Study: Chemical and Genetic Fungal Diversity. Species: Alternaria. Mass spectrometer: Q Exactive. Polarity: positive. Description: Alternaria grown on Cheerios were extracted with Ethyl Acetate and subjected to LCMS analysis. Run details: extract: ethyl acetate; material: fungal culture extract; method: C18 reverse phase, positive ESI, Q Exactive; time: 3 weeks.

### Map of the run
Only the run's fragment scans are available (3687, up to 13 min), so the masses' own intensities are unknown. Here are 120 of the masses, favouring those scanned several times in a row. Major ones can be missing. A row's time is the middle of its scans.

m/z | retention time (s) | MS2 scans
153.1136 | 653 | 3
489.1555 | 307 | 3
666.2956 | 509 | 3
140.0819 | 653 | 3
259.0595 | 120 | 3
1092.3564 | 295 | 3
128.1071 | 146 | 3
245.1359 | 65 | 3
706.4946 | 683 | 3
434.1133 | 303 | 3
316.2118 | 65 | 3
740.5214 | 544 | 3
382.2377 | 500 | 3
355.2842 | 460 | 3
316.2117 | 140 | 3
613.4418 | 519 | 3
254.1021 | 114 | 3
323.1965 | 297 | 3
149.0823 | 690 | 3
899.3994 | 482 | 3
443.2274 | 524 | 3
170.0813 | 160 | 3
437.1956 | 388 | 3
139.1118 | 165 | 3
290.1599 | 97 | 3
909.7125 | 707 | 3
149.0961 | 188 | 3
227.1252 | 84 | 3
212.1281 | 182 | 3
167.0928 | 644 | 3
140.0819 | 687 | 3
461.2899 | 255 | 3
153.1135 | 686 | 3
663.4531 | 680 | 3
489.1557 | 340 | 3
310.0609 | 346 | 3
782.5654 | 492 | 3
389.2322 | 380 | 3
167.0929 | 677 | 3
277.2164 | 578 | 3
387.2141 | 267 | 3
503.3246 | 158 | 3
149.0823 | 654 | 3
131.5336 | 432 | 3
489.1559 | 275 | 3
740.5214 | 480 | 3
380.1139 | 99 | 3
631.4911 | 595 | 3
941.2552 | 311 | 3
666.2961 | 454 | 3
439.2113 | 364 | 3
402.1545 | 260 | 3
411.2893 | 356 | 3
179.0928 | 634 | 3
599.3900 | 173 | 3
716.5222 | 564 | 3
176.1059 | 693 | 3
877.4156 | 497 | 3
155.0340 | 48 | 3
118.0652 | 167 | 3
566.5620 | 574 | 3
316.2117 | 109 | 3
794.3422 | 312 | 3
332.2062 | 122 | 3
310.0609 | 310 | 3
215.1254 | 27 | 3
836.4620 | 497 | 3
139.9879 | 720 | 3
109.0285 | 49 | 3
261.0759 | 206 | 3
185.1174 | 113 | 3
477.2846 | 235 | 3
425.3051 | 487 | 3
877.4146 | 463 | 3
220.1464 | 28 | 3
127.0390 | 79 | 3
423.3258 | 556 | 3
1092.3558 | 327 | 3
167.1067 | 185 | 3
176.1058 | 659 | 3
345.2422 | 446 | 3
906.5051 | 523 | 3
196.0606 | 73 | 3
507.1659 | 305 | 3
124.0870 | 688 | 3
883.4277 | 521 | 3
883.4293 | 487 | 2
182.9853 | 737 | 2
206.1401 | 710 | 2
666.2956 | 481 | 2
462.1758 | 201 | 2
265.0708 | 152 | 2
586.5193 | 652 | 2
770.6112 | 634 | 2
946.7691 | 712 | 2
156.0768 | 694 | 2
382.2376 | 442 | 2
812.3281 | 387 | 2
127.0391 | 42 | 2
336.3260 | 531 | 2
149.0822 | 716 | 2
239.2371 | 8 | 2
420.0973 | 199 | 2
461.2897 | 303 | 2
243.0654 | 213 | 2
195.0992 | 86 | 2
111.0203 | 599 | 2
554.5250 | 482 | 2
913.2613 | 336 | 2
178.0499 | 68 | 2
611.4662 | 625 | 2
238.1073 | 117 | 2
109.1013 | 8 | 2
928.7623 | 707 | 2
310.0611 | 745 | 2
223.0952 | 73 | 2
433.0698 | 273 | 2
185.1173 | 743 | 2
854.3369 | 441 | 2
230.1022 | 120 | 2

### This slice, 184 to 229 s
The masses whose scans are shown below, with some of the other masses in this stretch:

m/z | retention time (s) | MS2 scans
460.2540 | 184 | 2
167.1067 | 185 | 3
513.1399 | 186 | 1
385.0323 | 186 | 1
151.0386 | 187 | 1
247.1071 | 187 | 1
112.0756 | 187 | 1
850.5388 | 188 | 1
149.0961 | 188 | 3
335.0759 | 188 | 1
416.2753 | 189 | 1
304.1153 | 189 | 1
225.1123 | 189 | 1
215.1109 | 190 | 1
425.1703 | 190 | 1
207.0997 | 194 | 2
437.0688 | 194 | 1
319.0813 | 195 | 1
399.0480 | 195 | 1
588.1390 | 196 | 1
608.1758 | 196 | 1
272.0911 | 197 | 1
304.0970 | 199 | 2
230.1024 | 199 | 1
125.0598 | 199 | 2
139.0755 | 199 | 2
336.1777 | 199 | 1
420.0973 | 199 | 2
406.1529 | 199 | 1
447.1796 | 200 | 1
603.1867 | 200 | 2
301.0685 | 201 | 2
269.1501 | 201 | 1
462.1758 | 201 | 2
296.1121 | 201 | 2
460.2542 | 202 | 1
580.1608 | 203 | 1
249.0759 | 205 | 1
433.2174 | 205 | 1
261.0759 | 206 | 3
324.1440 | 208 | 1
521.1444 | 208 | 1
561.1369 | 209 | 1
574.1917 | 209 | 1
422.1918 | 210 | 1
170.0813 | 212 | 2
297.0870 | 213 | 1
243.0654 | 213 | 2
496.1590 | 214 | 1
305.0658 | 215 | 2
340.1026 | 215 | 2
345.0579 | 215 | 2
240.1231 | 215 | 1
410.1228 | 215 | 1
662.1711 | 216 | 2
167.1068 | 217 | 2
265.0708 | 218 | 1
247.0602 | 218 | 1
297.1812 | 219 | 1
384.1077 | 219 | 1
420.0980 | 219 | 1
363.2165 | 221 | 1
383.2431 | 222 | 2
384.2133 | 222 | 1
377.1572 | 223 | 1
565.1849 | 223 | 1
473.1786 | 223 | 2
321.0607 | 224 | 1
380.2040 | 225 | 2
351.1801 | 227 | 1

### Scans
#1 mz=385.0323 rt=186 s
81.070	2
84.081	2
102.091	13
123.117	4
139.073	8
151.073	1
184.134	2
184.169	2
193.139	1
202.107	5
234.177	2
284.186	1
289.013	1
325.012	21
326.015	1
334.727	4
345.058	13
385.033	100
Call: Ion formula probably C14H16Cl2N2NaO5+. This ion alone may not settle the call.
Peaks:
81.070 C6H9+
84.081 C5H10N+
102.091 C5H12NO+
123.117 C9H15+
139.073 C6H12NaO2+
151.073 C7H12NaO2+
202.107 C9H16NO4+
289.013 C9H12Cl2N2NaO3+ loss of C5H4O2
325.012 C12H12Cl2N2NaO3+ loss of C2H4O2
385.033 C14H16Cl2N2NaO5+ (precursor)

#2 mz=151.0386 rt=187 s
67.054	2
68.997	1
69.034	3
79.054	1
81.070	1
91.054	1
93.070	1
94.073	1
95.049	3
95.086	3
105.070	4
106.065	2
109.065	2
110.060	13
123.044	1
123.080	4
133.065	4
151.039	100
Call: Ion formula probably C8H7O3+. A better scan would help confirm this.

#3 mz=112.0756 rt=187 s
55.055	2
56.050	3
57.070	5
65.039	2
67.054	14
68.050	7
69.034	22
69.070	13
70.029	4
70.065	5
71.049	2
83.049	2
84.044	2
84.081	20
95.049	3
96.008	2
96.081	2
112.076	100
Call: Composition C6H10NO+; not identified further.
Peaks:
55.055 C4H7+ loss of C2H3NO
56.050 C3H6N+ loss of C3H4O
57.070 C4H9+ loss of C2HNO
65.039 C5H5+ loss of CH5NO
67.054 C5H7+ loss of CH3NO
68.050 C4H6N+ loss of C2H4O
69.034 C4H5O+ loss of C2H5N
69.070 C5H9+ loss of HNCO
70.029 C3H4NO+ loss of C3H6
70.065 C4H8N+ loss of C2H2O
71.049 C4H7O+ loss of C2H3N
83.049 C5H7O+ loss of CH3N
84.044 C4H6NO+ loss of C2H4
84.081 C5H10N+ loss of CO
95.049 C6H7O+ loss of NH3
112.076 C6H10NO+ (precursor)
Ranked candidates for C6H9NO [M+H]+:
N-Vinyl-2-pyrrolidone, C=CN1CCCC1=O 0.13
other 0.87

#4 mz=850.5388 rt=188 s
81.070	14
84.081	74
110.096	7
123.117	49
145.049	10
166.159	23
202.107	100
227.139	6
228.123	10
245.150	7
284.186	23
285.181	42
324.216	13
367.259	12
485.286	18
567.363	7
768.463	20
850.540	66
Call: Low-mass fragments fit 166.159 C11H20N+, 145.049 C6H9O4+, 123.117 C9H15+, 110.096 C7H12N+, 84.081 C5H10N+, 81.070 C6H9+. Possible markers: 84.081 (lysine or pipecolate immonium).

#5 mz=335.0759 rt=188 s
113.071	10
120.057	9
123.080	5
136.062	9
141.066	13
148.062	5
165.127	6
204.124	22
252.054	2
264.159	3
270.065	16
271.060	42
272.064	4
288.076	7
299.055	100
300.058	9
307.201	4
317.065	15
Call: Likely formula C16H14O8 ([M+H]+, ion C16H15O8+).
Peaks:
123.080 C8H11O+
271.060 C15H11O5+ loss of CH2O2 + H2O
299.055 C16H11O6+ loss of 2 H2O
317.065 C16H13O7+ loss of H2O

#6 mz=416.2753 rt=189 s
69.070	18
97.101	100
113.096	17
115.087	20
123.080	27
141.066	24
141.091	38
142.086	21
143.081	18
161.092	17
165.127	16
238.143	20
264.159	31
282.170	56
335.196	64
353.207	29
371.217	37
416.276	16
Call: Formula candidates: C20H38N3O6+ 0.55. The first would be C20H37N3O6 as [M+H]+. If C20H38N3O6+: peaks explained: 371.217 C18H31N2O6+, 353.207 C18H29N2O5+, 335.196 C18H27N2O4+, 282.170 C15H24NO4+, 238.143 C13H20NO3+, 165.127 C11H17O+, 161.092 C6H13N2O3+, 143.081 C6H11N2O2+, 142.086 C7H12NO2+, 141.091 C8H13O2+, 141.066 C6H9N2O2+, 123.080 C8H11O+, 115.087 C5H11N2O+, 113.096 C7H13O+, 97.101 C7H13+, 69.070 C5H9+. Losses from the precursor: C2H7N to 371.217.

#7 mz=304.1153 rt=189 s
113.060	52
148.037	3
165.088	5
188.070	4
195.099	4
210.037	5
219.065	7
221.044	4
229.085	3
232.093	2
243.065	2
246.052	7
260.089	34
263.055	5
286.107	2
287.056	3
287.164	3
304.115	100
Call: Likely formula C14H19NO5 ([M+Na]+, ion C14H19NNaO5+).
Peaks:
113.060 C6H9O2+
148.037 C6H7NNaO2+
165.088 C8H14NaO2+
188.070 C11H10NO2+
195.099 C9H16NaO3+
210.037 C7H9NNaO5+ loss of C7H10
219.065 C12H11O4+
221.044 C11H9O5+
229.085 C14H13O3+
260.089 C12H15NNaO4+ loss of C2H4O
304.115 C14H19NNaO5+ (precursor)

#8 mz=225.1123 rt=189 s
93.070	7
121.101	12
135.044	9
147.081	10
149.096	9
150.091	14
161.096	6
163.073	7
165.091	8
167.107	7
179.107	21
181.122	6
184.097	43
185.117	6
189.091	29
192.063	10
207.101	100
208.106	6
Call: Likely formula C12H16O4 ([M+H]+, ion C12H17O4+). A better scan would help confirm this.
Peaks:
93.070 C7H9+
121.101 C9H13+
135.044 C8H7O2+ loss of C4H10O2
147.081 C10H11O+ loss of C2H6O3
149.096 C10H13O+ loss of C2H4O3
161.096 C11H13O+ loss of CH2O2 + H2O
165.091 C10H13O2+ loss of C2H4O2
167.107 C10H15O2+ loss of C2H2O2
179.107 C11H15O2+ loss of CH2O2
181.122 C11H17O2+ loss of CO2
189.091 C12H13O2+ loss of 2 H2O
207.101 C12H15O3+ loss of H2O

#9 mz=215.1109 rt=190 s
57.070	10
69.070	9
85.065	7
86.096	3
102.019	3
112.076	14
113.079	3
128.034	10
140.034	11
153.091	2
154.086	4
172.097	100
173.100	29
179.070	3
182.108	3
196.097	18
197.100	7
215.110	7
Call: Likely formula C10H15NO4 ([M+H]+, ion C10H16NO4+). The selected precursor is its M+1 isotope peak.

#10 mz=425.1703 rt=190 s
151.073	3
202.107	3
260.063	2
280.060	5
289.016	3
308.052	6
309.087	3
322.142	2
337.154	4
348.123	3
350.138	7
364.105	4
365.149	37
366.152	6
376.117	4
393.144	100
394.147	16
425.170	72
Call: Likely formula C23H24N2O6 ([M+H]+, ion C23H25N2O6+).
Peaks:
280.060 C16H10NO4+
350.138 C21H20NO4+ loss of C2H5NO2
365.149 C21H21N2O4+ loss of C2H4O2
393.144 C22H21N2O5+ loss of CH4O
425.170 C23H25N2O6+ (precursor)

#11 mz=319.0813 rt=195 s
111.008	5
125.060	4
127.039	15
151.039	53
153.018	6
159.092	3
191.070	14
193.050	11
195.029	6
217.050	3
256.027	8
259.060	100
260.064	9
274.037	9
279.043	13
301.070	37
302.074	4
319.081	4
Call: Composition C16H15O7+; not identified further.
Peaks:
111.008 C5H3O3+
127.039 C6H7O3+
151.039 C8H7O3+
153.018 C7H5O4+
191.070 C11H11O3+
193.050 C10H9O4+
195.029 C9H7O5+
259.060 C14H11O5+ loss of C2H4O2
301.070 C16H13O6+ loss of H2O
319.081 C16H15O7+ (precursor)

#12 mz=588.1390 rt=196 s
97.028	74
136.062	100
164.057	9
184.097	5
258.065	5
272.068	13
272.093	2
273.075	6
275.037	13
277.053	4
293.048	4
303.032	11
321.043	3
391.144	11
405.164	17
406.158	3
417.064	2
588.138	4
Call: C23H20F2N9O8+ fits the precursor's mass; [M+H]+ of C23H19F2N9O8. Structure not assigned.
Peaks:
97.028 C5H5O2+
136.062 C5H6N5+
164.057 C6H6N5O+
184.097 C9H14NO3+
405.164 C22H19F2N6+
588.138 C23H20F2N9O8+ (precursor)

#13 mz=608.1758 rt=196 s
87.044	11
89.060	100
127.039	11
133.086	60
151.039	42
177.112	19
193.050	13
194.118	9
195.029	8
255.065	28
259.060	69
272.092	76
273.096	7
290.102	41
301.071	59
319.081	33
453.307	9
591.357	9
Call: Formula candidates: C31H30NO12+ 0.49. Low-mass fragments fit 133.086 C6H13O3+, 127.039 C6H7O3+, 89.060 C4H9O2+, 87.044 C4H7O2+. Possible markers: 133.086 (polyethylene glycol unit), 89.060 (polyethylene glycol unit).

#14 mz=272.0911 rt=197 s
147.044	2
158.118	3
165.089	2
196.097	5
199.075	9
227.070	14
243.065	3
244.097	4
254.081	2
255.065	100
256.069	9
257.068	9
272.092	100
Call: Composition C15H14NO4+; not identified further.
Peaks:
199.075 C13H11O2+ loss of C2H3NO2
227.070 C14H11O3+ loss of CH3NO
255.065 C15H11O4+ loss of NH3
272.092 C15H14NO4+ (precursor)

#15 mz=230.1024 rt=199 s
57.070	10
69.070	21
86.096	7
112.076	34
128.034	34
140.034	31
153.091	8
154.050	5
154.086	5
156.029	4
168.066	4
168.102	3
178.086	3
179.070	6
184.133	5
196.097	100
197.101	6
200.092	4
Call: Ion formula probably C10H16NO5+.
Peaks:
57.070 C4H9+
69.070 C5H9+
86.096 C5H12N+
112.076 C6H10NO+
128.034 C5H6NO3+
140.034 C6H6NO3+ loss of C4H10O2
153.091 C9H13O2+ loss of CH3NO3
154.050 C7H8NO3+ loss of C3H8O2
154.086 C8H12NO2+ loss of C2H4O3

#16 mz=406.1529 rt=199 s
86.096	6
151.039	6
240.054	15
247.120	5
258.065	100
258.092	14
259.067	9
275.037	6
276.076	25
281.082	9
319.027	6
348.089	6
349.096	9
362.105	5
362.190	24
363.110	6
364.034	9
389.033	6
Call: Formula candidates: C20H25ClN3O4+ 0.18. Low-mass fragments fit 86.096 C5H12N+.

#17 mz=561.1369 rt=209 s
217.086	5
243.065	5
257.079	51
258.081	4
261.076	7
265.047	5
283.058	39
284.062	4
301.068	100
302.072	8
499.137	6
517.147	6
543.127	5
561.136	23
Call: Composition C28H26NaO11+; not identified further. This ion alone may not settle the call.
Peaks:
217.086 C13H13O3+
243.065 C14H11O4+
257.079 C13H14NaO4+
261.076 C14H13O5+
265.047 C14H10NaO4+
283.058 C14H12NaO5+
301.068 C14H14NaO6+
499.137 C27H24NaO8+ loss of CH2O3
517.147 C27H26NaO9+ loss of CO2
543.127 C28H24NaO10+ loss of H2O
561.136 C28H26NaO11+ (precursor)

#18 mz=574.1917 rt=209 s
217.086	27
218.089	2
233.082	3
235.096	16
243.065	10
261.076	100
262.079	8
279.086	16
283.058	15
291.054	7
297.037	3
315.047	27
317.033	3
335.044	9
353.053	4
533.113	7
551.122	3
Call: Composition C28H32NO12+; not identified further. This ion alone may not settle the call.
Peaks:
217.086 C13H13O3+
235.096 C13H15O4+
243.065 C14H11O4+
261.076 C14H13O5+
279.086 C14H15O6+

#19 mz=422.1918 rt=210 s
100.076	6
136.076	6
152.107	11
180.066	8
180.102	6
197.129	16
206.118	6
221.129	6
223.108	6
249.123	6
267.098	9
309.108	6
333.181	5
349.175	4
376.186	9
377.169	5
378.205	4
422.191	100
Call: Composition C20H28N3O7+; not identified further.
Peaks:
100.076 C5H10NO+
136.076 C8H10NO+
152.107 C9H14NO+
180.066 C9H10NO3+
180.102 C10H14NO2+
197.129 C10H17N2O2+
206.118 C12H16NO2+
221.129 C12H17N2O2+
223.108 C11H15N2O3+
249.123 C13H17N2O3+
267.098 C12H15N2O5+
309.108 C14H17N2O6+
333.181 C18H25N2O4+ loss of C2H3NO3
349.175 C18H25N2O5+ loss of C2H3NO2
376.186 C19H26N3O5+ loss of CH2O2
422.191 C20H28N3O7+ (precursor)

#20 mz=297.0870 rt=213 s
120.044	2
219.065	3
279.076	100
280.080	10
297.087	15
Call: Likely formula C16H12N2O4 ([M+H]+, ion C16H13N2O4+).
Peaks:
279.076 C16H11N2O3+ loss of H2O
297.087 C16H13N2O4+ (precursor)
Ranked candidates for C16H12N2O4 [M+H]+:
3-hydroxy-3-(3-hydroxy-2-oxo-1H-indol-3-yl)-1H-indol-2-one, O=C1Nc2ccccc2C1(O)C1(O)C(=O)Nc2ccccc21 0.13
other 0.87

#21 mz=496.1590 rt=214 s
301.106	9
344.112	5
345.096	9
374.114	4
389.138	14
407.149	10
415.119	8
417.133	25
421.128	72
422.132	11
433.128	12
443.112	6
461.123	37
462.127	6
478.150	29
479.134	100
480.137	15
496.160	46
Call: Composition C26H26NO9+; not identified further.
Peaks:
301.106 C17H17O5+
344.112 C18H18NO6+
345.096 C18H17O7+
389.138 C24H21O5+
407.149 C24H23O6+ loss of C2H3NO3
415.119 C25H19O6+
417.133 C25H21O6+ loss of CH5NO3
421.128 C24H21O7+ loss of C2H5NO2
433.128 C25H21O7+ loss of CH5NO2
443.112 C26H19O7+ loss of 2 H2O + NH3
461.123 C26H21O8+ loss of H2O + NH3
478.150 C26H24NO8+ loss of H2O
479.134 C26H23O9+ loss of NH3
496.160 C26H26NO9+ (precursor)

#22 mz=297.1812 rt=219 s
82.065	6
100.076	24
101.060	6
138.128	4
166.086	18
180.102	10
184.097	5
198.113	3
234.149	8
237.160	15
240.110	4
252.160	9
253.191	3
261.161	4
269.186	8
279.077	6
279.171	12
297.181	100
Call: Ion C15H25N2O4+; neutral C15H24N2O4, RDBE 5; structure open.
Peaks:
82.065 C5H8N+
100.076 C5H10NO+
101.060 C5H9O2+
138.128 C9H16N+
166.086 C9H12NO2+
180.102 C10H14NO2+
184.097 C9H14NO3+
198.113 C10H16NO3+ loss of C5H9NO
234.149 C14H20NO2+ loss of CH5NO2
237.160 C13H21N2O2+ loss of C2H4O2
240.110 C11H16N2O4+•
252.160 C14H22NO3+ loss of CH3NO
253.191 C14H25N2O2+ loss of CO2
261.161 C15H21N2O2+ loss of 2 H2O
269.186 C14H25N2O3+ loss of CO
279.171 C15H23N2O3+ loss of H2O
297.181 C15H25N2O4+ (precursor)

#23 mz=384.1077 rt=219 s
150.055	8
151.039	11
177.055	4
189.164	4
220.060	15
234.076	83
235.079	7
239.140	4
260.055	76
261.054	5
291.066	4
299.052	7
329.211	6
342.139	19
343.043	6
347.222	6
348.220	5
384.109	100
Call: Likely formula C20H17NO7 ([M+H]+, ion C20H18NO7+).
Peaks:
150.055 C8H8NO2+
151.039 C8H7O3+
177.055 C10H9O3+
220.060 C11H10NO4+
234.076 C12H12NO4+
260.055 C13H10NO5+
261.054 C17H9O3+
291.066 C18H11O4+ loss of C2H7NO3
384.109 C20H18NO7+ (precursor)

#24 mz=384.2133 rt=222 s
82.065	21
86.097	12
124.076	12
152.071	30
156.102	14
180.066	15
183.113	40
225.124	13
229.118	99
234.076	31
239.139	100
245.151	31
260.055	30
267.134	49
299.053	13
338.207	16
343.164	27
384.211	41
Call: Likely formula C18H29N3O6 ([M+H]+, ion C18H30N3O6+).
Peaks:
82.065 C5H8N+
86.097 C5H12N+
124.076 C7H10NO+
152.071 C8H10NO2+
156.102 C8H14NO2+
180.066 C9H10NO3+
183.113 C9H15N2O2+
225.124 C11H17N2O3+
229.118 C10H17N2O4+
239.139 C12H19N2O3+
245.151 C14H19N3O+•
267.134 C13H19N2O4+
338.207 C17H28N3O4+ loss of CH2O2
384.211 C18H30N3O6+ (precursor)

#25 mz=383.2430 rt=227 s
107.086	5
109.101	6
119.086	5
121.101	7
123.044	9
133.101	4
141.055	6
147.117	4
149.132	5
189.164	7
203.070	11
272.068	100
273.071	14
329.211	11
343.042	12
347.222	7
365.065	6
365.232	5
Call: Likely formula C21H34O6 ([M+H]+, ion C21H35O6+). Much of the strong signal is not assigned to this ion.

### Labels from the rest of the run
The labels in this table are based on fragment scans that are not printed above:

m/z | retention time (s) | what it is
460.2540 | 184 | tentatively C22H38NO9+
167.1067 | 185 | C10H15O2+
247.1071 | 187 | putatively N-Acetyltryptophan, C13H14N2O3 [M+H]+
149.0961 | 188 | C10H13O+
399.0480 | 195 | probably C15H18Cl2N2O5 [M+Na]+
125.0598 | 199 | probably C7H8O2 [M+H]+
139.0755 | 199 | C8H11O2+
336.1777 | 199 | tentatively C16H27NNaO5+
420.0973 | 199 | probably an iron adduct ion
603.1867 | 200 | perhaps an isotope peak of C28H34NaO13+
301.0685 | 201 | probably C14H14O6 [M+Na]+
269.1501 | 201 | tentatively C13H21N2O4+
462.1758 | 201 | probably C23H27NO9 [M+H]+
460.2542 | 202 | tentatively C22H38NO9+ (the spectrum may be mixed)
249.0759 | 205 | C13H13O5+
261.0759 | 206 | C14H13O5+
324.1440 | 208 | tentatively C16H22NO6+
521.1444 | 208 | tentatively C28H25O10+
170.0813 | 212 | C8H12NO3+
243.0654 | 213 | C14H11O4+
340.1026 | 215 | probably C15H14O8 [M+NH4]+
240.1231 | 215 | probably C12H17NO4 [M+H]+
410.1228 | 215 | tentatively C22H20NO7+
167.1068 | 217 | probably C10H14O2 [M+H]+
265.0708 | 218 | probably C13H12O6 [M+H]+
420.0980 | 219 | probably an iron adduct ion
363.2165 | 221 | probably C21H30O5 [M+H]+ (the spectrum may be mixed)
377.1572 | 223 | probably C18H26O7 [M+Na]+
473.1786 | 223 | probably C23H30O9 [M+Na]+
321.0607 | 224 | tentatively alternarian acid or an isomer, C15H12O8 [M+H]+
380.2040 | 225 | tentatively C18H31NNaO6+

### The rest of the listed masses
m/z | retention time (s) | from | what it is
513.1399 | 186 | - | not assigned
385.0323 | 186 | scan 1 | tentatively C14H16Cl2N2NaO5+
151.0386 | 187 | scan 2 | tentatively C8H7O3+
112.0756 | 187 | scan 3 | C6H10NO+
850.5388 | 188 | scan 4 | not assigned
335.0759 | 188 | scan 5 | probably C16H14O8 [M+H]+
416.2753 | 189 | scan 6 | not assigned
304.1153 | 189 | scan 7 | probably C14H19NO5 [M+Na]+
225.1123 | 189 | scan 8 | probably C12H16O4 [M+H]+
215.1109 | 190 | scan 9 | perhaps an isotope peak of C10H16NO4+
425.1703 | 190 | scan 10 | probably C23H24N2O6 [M+H]+
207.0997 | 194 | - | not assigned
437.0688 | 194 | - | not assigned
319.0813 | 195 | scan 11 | C16H15O7+
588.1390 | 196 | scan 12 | probably C23H19F2N9O8 [M+H]+
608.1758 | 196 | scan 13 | not assigned
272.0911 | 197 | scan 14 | C15H14NO4+
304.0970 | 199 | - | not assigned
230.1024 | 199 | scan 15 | tentatively C10H16NO5+
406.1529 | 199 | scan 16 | not assigned
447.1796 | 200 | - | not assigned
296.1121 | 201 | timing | probably [M+NH4]+ of the molecule that gives 301.0685 (C14H14O6)
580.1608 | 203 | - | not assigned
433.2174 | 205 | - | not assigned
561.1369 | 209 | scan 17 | probably C28H26NaO11+
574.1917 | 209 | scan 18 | probably C28H32NO12+
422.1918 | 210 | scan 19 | C20H28N3O7+
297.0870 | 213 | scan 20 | probably C16H12N2O4 [M+H]+
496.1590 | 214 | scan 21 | C26H26NO9+
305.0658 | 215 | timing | probably [M+H-H2O]+ of the molecule that gives 340.1026 (C15H14O8)
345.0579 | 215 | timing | probably [M+Na]+ of the molecule that gives 340.1026 (C15H14O8)
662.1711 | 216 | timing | probably [2M+NH4]+ of the molecule that gives 340.1026 (C15H14O8)
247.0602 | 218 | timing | probably [M+H-H2O]+ of the molecule that gives 265.0708 (C13H12O6)
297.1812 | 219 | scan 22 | C15H25N2O4+
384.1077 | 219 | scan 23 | probably C20H17NO7 [M+H]+
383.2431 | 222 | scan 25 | probably C21H34O6 [M+H]+ (the spectrum may be mixed)
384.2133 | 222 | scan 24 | probably C18H29N3O6 [M+H]+
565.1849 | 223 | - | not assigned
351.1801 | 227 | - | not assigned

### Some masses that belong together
- At 201 s, 2 masses probably come from one molecule, C14H14O6: 301.0685 [M+Na]+ and 296.1121 [M+NH4]+.
- At 215 s, 4 masses probably come from one molecule, C15H14O8: 340.1026 [M+NH4]+, 345.0579 [M+Na]+, 305.0658 [M+H-H2O]+ and 662.1711 [2M+NH4]+.
- At 218 s, 2 masses probably come from one molecule, C13H12O6: 265.0708 [M+H]+ and 247.0602 [M+H-H2O]+.